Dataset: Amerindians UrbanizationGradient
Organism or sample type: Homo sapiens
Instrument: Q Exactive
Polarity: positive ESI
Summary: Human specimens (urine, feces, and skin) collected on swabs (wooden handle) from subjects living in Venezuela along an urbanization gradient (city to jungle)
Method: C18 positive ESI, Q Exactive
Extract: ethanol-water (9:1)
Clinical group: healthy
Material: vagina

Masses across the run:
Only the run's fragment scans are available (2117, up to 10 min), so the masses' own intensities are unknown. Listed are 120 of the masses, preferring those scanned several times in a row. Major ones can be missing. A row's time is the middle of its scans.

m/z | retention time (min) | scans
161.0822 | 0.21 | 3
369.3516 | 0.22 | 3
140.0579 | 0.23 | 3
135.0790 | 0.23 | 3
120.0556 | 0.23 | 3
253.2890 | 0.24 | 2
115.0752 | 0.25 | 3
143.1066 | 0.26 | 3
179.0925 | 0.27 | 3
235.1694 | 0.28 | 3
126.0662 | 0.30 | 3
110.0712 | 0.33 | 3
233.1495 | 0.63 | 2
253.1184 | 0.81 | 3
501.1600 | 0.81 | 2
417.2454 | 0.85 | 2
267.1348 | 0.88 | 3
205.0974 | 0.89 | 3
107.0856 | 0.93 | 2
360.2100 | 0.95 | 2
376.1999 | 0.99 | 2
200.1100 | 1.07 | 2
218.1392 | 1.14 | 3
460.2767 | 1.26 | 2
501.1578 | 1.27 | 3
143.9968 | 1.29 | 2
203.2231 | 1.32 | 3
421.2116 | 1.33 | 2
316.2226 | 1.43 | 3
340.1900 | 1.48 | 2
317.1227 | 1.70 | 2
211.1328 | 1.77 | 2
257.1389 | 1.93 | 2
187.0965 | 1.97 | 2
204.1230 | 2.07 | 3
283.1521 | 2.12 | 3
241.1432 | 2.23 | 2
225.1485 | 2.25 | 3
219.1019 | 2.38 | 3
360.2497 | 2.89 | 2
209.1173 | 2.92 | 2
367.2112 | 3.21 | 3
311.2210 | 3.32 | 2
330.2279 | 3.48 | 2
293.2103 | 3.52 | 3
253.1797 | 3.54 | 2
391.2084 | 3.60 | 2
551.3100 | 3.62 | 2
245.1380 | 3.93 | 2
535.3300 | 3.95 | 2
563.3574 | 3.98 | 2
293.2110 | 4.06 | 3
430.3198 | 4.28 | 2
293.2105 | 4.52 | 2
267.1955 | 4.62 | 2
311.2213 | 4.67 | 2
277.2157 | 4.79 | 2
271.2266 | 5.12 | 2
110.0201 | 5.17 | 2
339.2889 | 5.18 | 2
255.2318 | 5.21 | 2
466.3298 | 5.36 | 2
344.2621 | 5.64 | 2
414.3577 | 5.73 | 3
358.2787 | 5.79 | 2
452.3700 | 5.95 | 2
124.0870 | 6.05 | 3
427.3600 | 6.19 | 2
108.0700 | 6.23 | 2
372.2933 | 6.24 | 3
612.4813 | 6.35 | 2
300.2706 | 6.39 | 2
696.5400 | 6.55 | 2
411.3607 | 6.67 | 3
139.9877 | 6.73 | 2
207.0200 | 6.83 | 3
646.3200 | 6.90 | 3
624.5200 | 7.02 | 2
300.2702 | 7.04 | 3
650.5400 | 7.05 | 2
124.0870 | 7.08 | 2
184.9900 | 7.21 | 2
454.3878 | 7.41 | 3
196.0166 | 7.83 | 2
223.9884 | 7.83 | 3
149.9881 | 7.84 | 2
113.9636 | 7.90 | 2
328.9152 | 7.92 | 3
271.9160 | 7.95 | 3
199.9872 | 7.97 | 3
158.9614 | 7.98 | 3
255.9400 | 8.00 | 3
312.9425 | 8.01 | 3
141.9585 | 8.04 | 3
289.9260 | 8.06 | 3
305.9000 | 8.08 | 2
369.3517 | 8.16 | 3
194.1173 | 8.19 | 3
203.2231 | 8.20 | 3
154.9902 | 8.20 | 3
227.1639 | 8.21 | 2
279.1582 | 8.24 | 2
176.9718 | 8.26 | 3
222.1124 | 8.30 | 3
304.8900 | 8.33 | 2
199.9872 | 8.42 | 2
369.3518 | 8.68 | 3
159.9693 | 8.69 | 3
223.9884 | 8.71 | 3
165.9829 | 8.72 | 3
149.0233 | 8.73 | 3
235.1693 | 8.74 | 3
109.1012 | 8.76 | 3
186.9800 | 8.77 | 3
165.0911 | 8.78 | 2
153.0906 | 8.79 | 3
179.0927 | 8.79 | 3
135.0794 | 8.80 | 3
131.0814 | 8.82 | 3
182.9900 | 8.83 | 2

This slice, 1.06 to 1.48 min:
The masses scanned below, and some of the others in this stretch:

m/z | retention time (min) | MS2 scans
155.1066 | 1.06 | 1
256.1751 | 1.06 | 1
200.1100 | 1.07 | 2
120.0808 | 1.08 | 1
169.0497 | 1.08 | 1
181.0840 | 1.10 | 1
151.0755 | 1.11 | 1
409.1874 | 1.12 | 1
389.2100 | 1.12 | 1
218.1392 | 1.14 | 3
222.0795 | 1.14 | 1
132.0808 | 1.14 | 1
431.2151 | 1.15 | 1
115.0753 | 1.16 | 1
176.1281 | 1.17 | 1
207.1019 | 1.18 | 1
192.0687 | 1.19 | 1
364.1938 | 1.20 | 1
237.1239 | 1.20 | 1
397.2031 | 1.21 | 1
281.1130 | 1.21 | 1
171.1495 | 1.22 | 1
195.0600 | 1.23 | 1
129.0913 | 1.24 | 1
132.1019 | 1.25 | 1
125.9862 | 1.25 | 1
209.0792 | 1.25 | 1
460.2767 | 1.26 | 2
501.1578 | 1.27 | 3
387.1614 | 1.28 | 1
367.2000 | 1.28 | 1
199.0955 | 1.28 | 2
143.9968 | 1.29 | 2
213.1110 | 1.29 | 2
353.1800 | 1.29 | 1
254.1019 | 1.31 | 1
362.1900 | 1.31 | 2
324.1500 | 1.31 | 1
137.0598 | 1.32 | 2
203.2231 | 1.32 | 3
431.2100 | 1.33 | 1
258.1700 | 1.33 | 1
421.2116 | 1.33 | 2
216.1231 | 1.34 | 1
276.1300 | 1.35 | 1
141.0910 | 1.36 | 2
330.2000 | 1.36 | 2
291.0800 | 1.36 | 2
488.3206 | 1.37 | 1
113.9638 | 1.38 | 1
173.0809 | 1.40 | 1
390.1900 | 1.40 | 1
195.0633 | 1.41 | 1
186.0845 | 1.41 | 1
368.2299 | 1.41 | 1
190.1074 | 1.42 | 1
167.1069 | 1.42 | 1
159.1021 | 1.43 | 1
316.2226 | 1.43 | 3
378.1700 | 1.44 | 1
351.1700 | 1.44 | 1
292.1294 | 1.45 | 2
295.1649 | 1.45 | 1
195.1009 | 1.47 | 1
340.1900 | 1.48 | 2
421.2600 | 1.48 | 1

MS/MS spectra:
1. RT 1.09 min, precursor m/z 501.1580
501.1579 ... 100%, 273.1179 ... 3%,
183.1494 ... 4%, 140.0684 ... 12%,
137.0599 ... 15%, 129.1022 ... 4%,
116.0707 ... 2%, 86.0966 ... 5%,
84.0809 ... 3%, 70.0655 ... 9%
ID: Small ions: 116.0707 C5H10NO2+, 86.0966 C5H12N+, 84.0809 C5H10N+, 70.0655 C4H8N+. Possible markers: 86.0966 (leucine or isoleucine immonium), 84.0809 (lysine or pipecolate immonium), 70.0655 (proline immonium). No confident formula. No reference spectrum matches.

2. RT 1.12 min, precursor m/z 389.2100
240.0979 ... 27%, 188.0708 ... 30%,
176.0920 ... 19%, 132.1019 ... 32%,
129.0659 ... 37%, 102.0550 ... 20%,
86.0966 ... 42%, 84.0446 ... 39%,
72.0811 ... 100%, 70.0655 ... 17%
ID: Small ions: 129.0659 C5H9N2O2+, 102.0550 C4H8NO2+, 86.0966 C5H12N+, 84.0446 C4H6NO+, 72.0811 C4H10N+, 70.0655 C4H8N+. Possible markers: 86.0966 (leucine or isoleucine immonium), 84.0446 (glutamate or glutamine fragment), 70.0655 (proline immonium). Candidate ion formulas, none certain: C18H33N2O5S+ 0.19. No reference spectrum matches.

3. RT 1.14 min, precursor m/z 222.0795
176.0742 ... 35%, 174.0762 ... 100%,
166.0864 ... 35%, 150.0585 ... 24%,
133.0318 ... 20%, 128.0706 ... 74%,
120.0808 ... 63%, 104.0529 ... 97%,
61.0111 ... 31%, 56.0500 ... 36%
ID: [M+H]+ of C8H15NO4S, probably N-lactoyl-Methionine, CSCCC(NC(=O)C(C)O)C(=O)O.
Structure candidates for C8H15NO4S [M+H]+, most likely first:
N-lactoyl-Methionine, CSCCC(NC(=O)C(C)O)C(=O)O (0.74)
other (0.26)
Peak assignments:
m/z 56.0500 C3H6N+
m/z 61.0111 C2H5S+
m/z 104.0529 C4H10NS+
m/z 120.0808 C8H10N+
m/z 128.0706 C6H10NO2+ (loss of C2H6O2S)
m/z 133.0318 C5H9O2S+ (*C(CCSC)C(=O)O)
m/z 150.0585 C5H12NO2S+ (*NC(CCSC)C(=O)O)
m/z 174.0762 C7H12NO4+ (loss of CH4S)
m/z 176.0742 C7H14NO2S+ (loss of CH2O2)

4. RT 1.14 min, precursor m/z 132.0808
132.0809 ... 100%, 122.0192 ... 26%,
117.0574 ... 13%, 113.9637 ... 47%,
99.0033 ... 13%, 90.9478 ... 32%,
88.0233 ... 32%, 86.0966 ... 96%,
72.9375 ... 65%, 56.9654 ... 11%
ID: Ion formula probably C9H10N+. Some main peaks are unassigned, so the spectrum may be mixed.

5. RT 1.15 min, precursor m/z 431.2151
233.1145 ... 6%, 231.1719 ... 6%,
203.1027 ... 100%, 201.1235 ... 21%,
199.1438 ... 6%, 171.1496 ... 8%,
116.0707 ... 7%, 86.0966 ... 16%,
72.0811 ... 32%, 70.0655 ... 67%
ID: Ion C18H31N4O8+, likely [M+H]+ of C18H30N4O8; structure open. Class: Polypeptides.
Structure candidates for C18H30N4O8 [M+H]+, most likely first:
CCC(C)C(NC(=O)C(N)CC(=O)O)C(=O)N1CCCC1C(=O)NC(CO)C(=O)O (in silico) (0.11)
CC(C)CC(NC(=O)C(N)CC(=O)O)C(=O)N1CCCC1C(=O)NC(CO)C(=O)O (in silico) (0.06)
other (0.83)
Peak assignments:
m/z 70.0655 C4H8N+
m/z 72.0811 C4H10N+
m/z 86.0966 C5H12N+
m/z 116.0707 C5H10NO2+
m/z 171.1496 C9H19N2O+
m/z 199.1438 C10H19N2O2+
m/z 201.1235 C9H17N2O3+
m/z 203.1027 C8H15N2O4+
m/z 231.1719 C11H23N2O3+
m/z 233.1145 C9H17N2O5+

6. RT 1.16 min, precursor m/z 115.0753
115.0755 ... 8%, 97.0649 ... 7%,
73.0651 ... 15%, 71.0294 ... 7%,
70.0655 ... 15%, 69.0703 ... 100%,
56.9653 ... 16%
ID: Neutral losses: C2H2O to 73.0651, CH2O2 to 69.0703. Small ions: 73.0651 C4H9O+, 70.0655 C4H8N+, 69.0703 C5H9+. No confident formula. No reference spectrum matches.

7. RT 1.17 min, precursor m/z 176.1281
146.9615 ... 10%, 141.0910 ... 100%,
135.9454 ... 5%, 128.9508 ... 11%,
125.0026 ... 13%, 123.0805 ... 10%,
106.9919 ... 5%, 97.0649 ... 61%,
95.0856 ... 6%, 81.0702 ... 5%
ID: Ion C8H18NO3+, likely [M+NH4]+ of C8H14O3; structure open.
Structure candidates for C8H14O3 [M+NH4]+, most likely first:
5-ethyl-5-[(1R)-1-hydroxyethyl]oxolan-2-one, CCC1(C(C)O)CCC(=O)O1 (0.05)
4-ethyl-5-oxohexanoic acid, CCC(CCC(=O)O)C(C)=O (0.05)
6-(1-hydroxyethyl)-5-methyloxan-2-one, CC(O)C1OC(=O)CCC1C (0.04)
other (0.86)
Peak assignments:
m/z 81.0702 C6H9+
m/z 95.0856 C7H11+
m/z 97.0649 C6H9O+
m/z 123.0805 C8H11O+ (loss of 2 H2O + NH3)
m/z 141.0910 C8H13O2+ (loss of H2O + NH3)

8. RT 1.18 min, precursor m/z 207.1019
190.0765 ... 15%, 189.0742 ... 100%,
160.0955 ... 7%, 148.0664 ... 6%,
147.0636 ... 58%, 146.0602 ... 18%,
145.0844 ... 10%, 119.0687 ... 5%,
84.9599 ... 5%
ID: Ion formula probably C12H15O3+. The call may need more than this one scan. Some main peaks are unassigned, so the spectrum may be mixed.

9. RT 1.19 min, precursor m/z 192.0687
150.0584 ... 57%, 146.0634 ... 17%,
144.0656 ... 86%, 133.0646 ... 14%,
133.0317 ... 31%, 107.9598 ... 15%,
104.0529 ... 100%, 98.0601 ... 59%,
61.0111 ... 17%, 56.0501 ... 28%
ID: Tentative: N-acetyl-dl-methionine (C7H13NO3S, [M+H]+), CSCCC(N=C(C)O)C(=O)O, or a close isomer. Ambiguous: CCCC(=O)NC(CS)C(=O)O fits too.
Peak assignments:
m/z 56.0501 C3H6N+
m/z 61.0111 C2H5S+
m/z 98.0601 C5H8NO+ (loss of C2H6O2S)
m/z 104.0529 C4H10NS+ (loss of C3H4O3)
m/z 133.0317 C5H9O2S+ (loss of C2H5NO)
m/z 144.0656 C6H10NO3+ (loss of CH4S)
m/z 146.0634 C6H12NOS+ (loss of CH2O2)
m/z 150.0584 C5H12NO2S+ (loss of C2H2O)

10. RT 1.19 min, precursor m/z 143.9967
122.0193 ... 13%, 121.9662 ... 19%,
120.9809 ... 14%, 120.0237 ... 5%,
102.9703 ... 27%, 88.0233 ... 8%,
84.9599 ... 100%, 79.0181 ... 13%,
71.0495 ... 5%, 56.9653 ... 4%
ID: Likely inorganic or metal-containing ion.

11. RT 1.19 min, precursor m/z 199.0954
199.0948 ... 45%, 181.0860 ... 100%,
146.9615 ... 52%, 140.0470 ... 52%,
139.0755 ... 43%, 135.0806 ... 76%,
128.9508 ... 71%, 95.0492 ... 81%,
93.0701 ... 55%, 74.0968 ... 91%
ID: Neutral losses: H2O to 181.0860, C2H4O2 to 139.0755, CH2O2 + H2O to 135.0806. Small ions: 93.0701 C7H9+. No confident formula. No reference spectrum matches.

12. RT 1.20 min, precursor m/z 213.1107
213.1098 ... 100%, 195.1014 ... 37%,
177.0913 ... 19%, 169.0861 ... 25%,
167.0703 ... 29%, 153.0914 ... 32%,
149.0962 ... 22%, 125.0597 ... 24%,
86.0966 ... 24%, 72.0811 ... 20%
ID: Neutral losses: H2O to 195.1014, C2H6O to 167.0703. Small ions: 72.0811 C4H10N+. No confident formula. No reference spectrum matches.

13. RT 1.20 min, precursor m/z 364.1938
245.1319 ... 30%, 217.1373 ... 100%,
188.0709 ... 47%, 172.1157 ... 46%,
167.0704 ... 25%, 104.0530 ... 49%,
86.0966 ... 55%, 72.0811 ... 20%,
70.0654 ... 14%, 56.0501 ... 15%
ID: Small ions: 86.0966 C5H12N+, 72.0811 C4H10N+, 70.0654 C4H8N+, 56.0501 C3H6N+. Possible markers: 86.0966 (leucine or isoleucine immonium). No confident formula. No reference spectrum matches.

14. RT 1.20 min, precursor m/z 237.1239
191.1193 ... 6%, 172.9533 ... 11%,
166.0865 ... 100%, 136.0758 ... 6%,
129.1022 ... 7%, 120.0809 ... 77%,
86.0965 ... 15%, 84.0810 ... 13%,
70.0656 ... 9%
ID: Ion C12H17N2O3+, likely [M+H]+ of C12H16N2O3; structure open.
Structure candidates for C12H16N2O3 [M+H]+, most likely first:
Ala-phe, CC(N)C(=O)NC(Cc1ccccc1)C(=O)O (0.26)
beta-Ala-Phe, NCCC(=O)NC(Cc1ccccc1)C(=O)O (0.05)
2-[[2-(methylamino)acetyl]amino]-3-phenylpropanoic acid, CNCC(=O)NC(Cc1ccccc1)C(=O)O (in silico) (0.03)
other (0.66)
Peak assignments:
m/z 70.0656 C4H8N+
m/z 84.0810 C5H10N+
m/z 86.0965 C5H12N+
m/z 120.0809 C8H10N+
m/z 129.1022 C6H13N2O+
m/z 136.0758 C8H10NO+
m/z 166.0865 C9H12NO2+ (loss of C3H5NO)

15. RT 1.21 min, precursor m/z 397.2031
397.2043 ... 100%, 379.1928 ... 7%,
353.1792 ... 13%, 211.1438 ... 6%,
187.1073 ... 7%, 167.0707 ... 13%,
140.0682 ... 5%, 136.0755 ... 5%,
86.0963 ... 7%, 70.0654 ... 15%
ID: Neutral losses: H2O to 379.1928. Small ions: 86.0963 C5H12N+, 70.0654 C4H8N+. Possible markers: 86.0963 (leucine or isoleucine immonium), 70.0654 (proline immonium). No confident formula. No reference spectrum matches.

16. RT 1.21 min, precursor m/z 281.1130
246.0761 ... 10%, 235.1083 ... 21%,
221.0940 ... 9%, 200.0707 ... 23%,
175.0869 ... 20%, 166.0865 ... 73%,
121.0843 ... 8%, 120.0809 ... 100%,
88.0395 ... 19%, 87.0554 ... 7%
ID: [M+H]+ of Asp-Phe (C13H16N2O5); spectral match. NC(CC(=O)O)C(O)=NC(Cc1ccccc1)C(=O)O. Compound class: Organic acids and derivatives / Carboxylic acids and derivatives.
Peak assignments:
m/z 88.0395 C3H6NO2+
m/z 120.0809 C8H10N+ phenylalanine immonium
m/z 166.0865 C9H12NO2+
m/z 175.0869 C10H11N2O+
m/z 200.0707 C12H10NO2+
m/z 235.1083 C12H15N2O3+ (loss of CH2O2)
m/z 246.0761 C13H12NO4+ (loss of H2O + NH3)

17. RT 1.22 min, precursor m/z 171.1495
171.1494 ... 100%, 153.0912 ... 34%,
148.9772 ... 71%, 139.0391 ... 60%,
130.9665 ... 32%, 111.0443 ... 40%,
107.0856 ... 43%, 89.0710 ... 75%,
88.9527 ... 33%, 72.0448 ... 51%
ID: Ion formula probably C9H19N2O+.

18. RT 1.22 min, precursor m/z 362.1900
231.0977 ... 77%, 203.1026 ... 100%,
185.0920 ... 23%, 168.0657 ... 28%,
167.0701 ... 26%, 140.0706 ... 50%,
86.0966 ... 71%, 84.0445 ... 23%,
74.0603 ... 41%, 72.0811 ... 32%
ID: Ion C15H28N3O7+, likely [M+H]+ of C15H27N3O7; structure open. Class: Polypeptides.
Structure candidates for C15H27N3O7 [M+H]+, most likely first:
Thr-Glu-Leu, CC(C)CC(NC(=O)C(CCC(=O)O)NC(=O)C(N)C(C)O)C(=O)O (0.25)
Thr-Glu-Ile, CCC(C)C(NC(=O)C(CCC(=O)O)NC(=O)C(N)C(C)O)C(=O)O (0.09)
other (0.66)
Peak assignments:
m/z 72.0811 C4H10N+
m/z 74.0603 C3H8NO+
m/z 84.0445 C4H6NO+
m/z 86.0966 C5H12N+
m/z 140.0706 C7H10NO2+
m/z 167.0701 C9H11O3+
m/z 168.0657 C8H10NO3+
m/z 185.0920 C8H13N2O3+
m/z 203.1026 C8H15N2O4+
m/z 231.0977 C9H15N2O5+

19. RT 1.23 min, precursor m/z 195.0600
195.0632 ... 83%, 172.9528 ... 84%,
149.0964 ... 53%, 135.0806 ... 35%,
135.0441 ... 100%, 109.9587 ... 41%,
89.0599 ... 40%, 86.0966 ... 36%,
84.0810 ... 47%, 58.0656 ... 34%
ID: No confident formula. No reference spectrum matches.

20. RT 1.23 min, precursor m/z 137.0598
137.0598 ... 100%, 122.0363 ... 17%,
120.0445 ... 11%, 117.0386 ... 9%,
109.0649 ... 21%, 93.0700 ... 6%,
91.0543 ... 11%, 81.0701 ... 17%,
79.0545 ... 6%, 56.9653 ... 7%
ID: Composition C8H9O2+; not identified further.
Peak assignments:
m/z 79.0545 C6H7+ (loss of C2H2O2)
m/z 81.0701 C6H9+ (loss of C2O2)
m/z 91.0543 C7H7+ (loss of CH2O2)
m/z 93.0700 C7H9+ (loss of CO2)
m/z 109.0649 C7H9O+ (loss of CO)
m/z 122.0363 C7H6O2+•
m/z 137.0598 C8H9O2+ (precursor)

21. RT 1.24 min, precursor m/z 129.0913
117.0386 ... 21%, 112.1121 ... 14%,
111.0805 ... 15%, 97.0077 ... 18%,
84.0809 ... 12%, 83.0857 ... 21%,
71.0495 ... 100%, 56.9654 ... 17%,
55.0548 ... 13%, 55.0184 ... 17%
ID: Neutral losses: H2O to 111.0805, CH2O2 to 83.0857. Small ions: 84.0809 C5H10N+, 83.0857 C6H11+, 71.0495 C4H7O+, 55.0548 C4H7+, 55.0184 C3H3O+. No confident formula. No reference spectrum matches.

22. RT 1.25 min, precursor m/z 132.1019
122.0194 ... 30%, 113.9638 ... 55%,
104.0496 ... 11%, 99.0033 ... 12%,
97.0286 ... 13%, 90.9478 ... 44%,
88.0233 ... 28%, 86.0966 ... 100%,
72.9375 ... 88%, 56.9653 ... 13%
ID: Ion C6H14NO2+, likely [M+H]+ of C6H13NO2; structure open. Some main peaks are unassigned, so the spectrum may be mixed.

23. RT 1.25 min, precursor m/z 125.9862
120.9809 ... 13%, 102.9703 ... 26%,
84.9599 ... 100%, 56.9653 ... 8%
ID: Reads as calcium adduct ion (CaC3H4NO2+).

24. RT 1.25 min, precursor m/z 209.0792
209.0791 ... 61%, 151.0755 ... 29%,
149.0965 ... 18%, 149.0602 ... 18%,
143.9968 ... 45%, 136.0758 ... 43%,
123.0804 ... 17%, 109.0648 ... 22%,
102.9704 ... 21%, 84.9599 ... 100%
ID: No confident formula. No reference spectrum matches.

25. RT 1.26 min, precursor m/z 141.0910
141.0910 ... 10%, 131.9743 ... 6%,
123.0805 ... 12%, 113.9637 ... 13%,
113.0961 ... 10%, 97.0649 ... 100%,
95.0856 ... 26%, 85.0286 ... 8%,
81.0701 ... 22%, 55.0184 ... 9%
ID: Composition C8H13O2+; not identified further.
Peak assignments:
m/z 55.0184 C3H3O+ (loss of C5H10O)
m/z 81.0701 C6H9+ (loss of C2H4O2)
m/z 85.0286 C4H5O2+ (loss of C4H8)
m/z 95.0856 C7H11+ (loss of CH2O2)
m/z 97.0649 C6H9O+ (loss of C2H4O)
m/z 113.0961 C7H13O+ (loss of CO)
m/z 123.0805 C8H11O+ (loss of H2O)
m/z 141.0910 C8H13O2+ (precursor)

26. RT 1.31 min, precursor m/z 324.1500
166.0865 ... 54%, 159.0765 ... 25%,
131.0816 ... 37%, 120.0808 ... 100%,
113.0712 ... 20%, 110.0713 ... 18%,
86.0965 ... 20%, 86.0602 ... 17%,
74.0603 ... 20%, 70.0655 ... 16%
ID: Small ions: 159.0765 C6H11N2O3+, 131.0816 C5H11N2O2+, 120.0808 C8H10N+, 113.0712 C5H9N2O+, 86.0965 C5H12N+, 86.0602 C4H8NO+, 74.0603 C3H8NO+, 70.0655 C4H8N+. Possible markers: 120.0808 (phenylalanine immonium), 86.0965 (leucine or isoleucine immonium), 70.0655 (proline immonium). No confident formula. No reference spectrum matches.

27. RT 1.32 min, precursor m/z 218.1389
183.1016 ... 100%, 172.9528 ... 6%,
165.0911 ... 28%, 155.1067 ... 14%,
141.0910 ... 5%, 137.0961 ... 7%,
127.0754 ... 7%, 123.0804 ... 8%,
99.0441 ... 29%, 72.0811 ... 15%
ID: Ion C10H20NO4+, likely [M+NH4]+ of C10H16O4; structure open.
Structure candidates for C10H16O4 [M+NH4]+, most likely first:
6,9-dioxo-decanoic acid, CC(=O)CCC(=O)CCCCC(=O)O (0.17)
other (0.83)
Peak assignments:
m/z 99.0441 C5H7O2+
m/z 123.0804 C8H11O+
m/z 127.0754 C7H11O2+ (loss of C3H9NO2)
m/z 137.0961 C9H13O+
m/z 141.0910 C8H13O2+ (loss of C2H7NO2)
m/z 155.1067 C9H15O2+ (loss of CH5NO2)
m/z 165.0911 C10H13O2+ (loss of 2 H2O + NH3)
m/z 183.1016 C10H15O3+ (loss of H2O + NH3)

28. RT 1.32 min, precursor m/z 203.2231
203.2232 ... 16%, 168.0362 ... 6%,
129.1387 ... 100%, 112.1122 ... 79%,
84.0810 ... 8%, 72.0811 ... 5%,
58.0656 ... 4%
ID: C10H26N4, seen as [M+H]+. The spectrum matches Spermine, NCCCNCCCCNCCCN (MSI level 2).
Peak assignments:
m/z 58.0656 C3H8N+
m/z 72.0811 C4H10N+
m/z 84.0810 C5H10N+
m/z 129.1387 C7H17N2+ (*CCCCNCCCN)
m/z 203.2232 C10H27N4+ (precursor)

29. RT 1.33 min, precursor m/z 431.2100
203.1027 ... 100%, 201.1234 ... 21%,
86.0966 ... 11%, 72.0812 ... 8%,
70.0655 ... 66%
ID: Ion C18H31N4O8+, likely [M+H]+ of C18H30N4O8; structure open. Class: Polypeptides.
Structure candidates for C18H30N4O8 [M+H]+, most likely first:
CCC(C)C(NC(=O)C(N)CC(=O)O)C(=O)N1CCCC1C(=O)NC(CO)C(=O)O (in silico) (0.11)
CC(C)CC(NC(=O)C(N)CC(=O)O)C(=O)N1CCCC1C(=O)NC(CO)C(=O)O (in silico) (0.06)
other (0.83)
Peak assignments:
m/z 70.0655 C4H8N+
m/z 72.0812 C4H10N+
m/z 86.0966 C5H12N+
m/z 201.1234 C9H17N2O3+
m/z 203.1027 C8H15N2O4+

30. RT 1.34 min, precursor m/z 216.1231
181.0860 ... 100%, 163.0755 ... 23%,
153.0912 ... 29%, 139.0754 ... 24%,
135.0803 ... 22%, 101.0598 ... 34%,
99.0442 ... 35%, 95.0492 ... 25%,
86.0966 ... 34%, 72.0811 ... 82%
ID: Composition C10H18NO4+; not identified further.
Peak assignments:
m/z 95.0492 C6H7O+
m/z 99.0442 C5H7O2+
m/z 101.0598 C5H9O2+
m/z 135.0803 C9H11O+
m/z 139.0754 C8H11O2+ (loss of C2H7NO2)
m/z 153.0912 C9H13O2+ (loss of CH5NO2)
m/z 163.0755 C10H11O2+ (loss of 2 H2O + NH3)
m/z 181.0860 C10H13O3+ (loss of H2O + NH3)

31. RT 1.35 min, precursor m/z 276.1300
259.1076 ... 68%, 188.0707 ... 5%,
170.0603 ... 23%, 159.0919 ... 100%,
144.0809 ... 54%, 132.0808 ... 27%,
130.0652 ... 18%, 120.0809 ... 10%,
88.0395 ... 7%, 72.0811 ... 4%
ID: Small ions: 132.0808 C9H10N+, 120.0809 C8H10N+. No confident formula. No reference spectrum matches.

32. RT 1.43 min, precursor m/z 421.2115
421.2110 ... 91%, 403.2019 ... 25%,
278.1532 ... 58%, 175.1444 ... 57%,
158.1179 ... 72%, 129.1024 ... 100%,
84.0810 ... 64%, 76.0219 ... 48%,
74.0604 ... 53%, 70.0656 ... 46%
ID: Ion C17H33N4O6S+, likely [M+H]+ of C17H32N4O6S; structure open. Class: Polypeptides.
Peak assignments:
m/z 70.0656 C4H8N+
m/z 74.0604 C3H8NO+
m/z 76.0219 C2H6NS+
m/z 84.0810 C5H10N+
m/z 129.1024 C6H13N2O+
m/z 158.1179 C8H16NO2+
m/z 175.1444 C8H19N2O2+
m/z 278.1532 C11H24N3O3S+
m/z 403.2019 C17H31N4O5S+ (loss of H2O)
m/z 421.2110 C17H33N4O6S+ (precursor)

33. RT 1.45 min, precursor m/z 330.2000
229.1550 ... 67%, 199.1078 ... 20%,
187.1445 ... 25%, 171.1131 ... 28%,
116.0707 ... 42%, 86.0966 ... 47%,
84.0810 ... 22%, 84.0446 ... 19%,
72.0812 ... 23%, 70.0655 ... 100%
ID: Ion formula probably C15H28N3O5+.
Peak assignments:
m/z 70.0655 C4H8N+
m/z 72.0812 C4H10N+
m/z 84.0446 C4H6NO+
m/z 84.0810 C5H10N+
m/z 86.0966 C5H12N+
m/z 116.0707 C5H10NO2+
m/z 171.1131 C8H15N2O2+
m/z 187.1445 C9H19N2O2+
m/z 199.1078 C9H15N2O3+
m/z 229.1550 C11H21N2O3+

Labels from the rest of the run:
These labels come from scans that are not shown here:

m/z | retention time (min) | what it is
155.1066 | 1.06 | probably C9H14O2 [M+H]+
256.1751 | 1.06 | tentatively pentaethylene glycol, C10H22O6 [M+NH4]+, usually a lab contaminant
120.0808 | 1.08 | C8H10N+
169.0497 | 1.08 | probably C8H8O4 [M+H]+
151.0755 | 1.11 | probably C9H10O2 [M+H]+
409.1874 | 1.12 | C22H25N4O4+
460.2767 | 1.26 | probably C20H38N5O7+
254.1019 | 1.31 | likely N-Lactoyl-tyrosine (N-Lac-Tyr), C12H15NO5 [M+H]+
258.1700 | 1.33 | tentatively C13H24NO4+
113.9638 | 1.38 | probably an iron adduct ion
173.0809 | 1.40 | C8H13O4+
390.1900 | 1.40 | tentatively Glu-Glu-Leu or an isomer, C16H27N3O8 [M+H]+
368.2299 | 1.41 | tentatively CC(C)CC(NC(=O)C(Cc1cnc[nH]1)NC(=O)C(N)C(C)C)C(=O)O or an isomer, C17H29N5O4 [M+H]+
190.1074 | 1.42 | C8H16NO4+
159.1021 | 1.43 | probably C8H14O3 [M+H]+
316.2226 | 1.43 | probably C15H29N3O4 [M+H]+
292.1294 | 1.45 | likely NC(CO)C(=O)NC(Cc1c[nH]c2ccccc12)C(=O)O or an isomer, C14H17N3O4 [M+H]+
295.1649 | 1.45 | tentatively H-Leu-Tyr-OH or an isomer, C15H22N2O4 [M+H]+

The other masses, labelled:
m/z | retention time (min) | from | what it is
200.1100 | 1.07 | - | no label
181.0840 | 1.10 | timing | probably [M+Na]+ of the molecule that gives 176.1281 (C8H14O3)
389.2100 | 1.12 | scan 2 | no label
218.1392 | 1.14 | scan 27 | probably C10H16O4 [M+NH4]+
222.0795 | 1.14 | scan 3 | likely N-lactoyl-Methionine, C8H15NO4S [M+H]+
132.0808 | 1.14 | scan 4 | tentatively C9H10N+ (the spectrum may be mixed)
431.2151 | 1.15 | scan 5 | probably C18H30N4O8 [M+H]+
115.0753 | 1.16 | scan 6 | no label
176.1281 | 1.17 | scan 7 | probably C8H14O3 [M+NH4]+
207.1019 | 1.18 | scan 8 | tentatively C12H15O3+ (the spectrum may be mixed)
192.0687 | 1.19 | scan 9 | tentatively N-acetyl-dl-methionine or an isomer, C7H13NO3S [M+H]+
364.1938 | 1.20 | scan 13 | no label
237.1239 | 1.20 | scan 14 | probably C12H16N2O3 [M+H]+
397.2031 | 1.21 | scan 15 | no label
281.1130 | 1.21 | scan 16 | putatively Asp-Phe, C13H16N2O5 [M+H]+
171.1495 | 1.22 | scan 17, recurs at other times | tentatively C9H19N2O+ (perhaps background, or a peak's tail)
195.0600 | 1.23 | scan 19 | no label
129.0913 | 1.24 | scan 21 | no label
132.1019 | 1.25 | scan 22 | probably C6H13NO2 [M+H]+ (the spectrum may be mixed)
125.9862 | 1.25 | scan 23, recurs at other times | probably a calcium adduct ion (perhaps background, or a peak's tail)
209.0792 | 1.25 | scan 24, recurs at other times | no label (perhaps background, or a peak's tail)
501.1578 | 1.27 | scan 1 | no label
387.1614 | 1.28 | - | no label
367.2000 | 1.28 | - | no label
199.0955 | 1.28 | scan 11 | no label
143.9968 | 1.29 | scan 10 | probably an inorganic or metal-containing ion
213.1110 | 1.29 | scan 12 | no label
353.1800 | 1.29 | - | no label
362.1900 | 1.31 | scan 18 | probably C15H27N3O7 [M+H]+
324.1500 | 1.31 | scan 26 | no label
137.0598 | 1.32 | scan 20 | C8H9O2+
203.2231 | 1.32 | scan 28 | putatively Spermine, C10H26N4 [M+H]+
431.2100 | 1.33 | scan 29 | probably C18H30N4O8 [M+H]+
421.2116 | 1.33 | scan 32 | probably C17H32N4O6S [M+H]+
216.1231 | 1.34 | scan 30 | C10H18NO4+
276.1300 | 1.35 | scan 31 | no label
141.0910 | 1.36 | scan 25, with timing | probably [M+H-H2O]+ of the molecule that gives 159.1021 (C8H14O3)
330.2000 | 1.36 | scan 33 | tentatively C15H28N3O5+
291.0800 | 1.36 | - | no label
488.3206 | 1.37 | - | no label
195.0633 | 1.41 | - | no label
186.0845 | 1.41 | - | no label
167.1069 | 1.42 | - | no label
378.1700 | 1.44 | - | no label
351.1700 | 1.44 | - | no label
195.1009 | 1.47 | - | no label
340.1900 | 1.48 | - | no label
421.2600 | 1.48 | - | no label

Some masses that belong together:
- At 1.17 min, 2 masses probably come from one molecule, C8H14O3: 176.1281 [M+NH4]+ and 181.0840 [M+Na]+.
- At 1.43 min, 2 masses probably come from one molecule, C8H14O3: 159.1021 [M+H]+ and 141.0910 [M+H-H2O]+.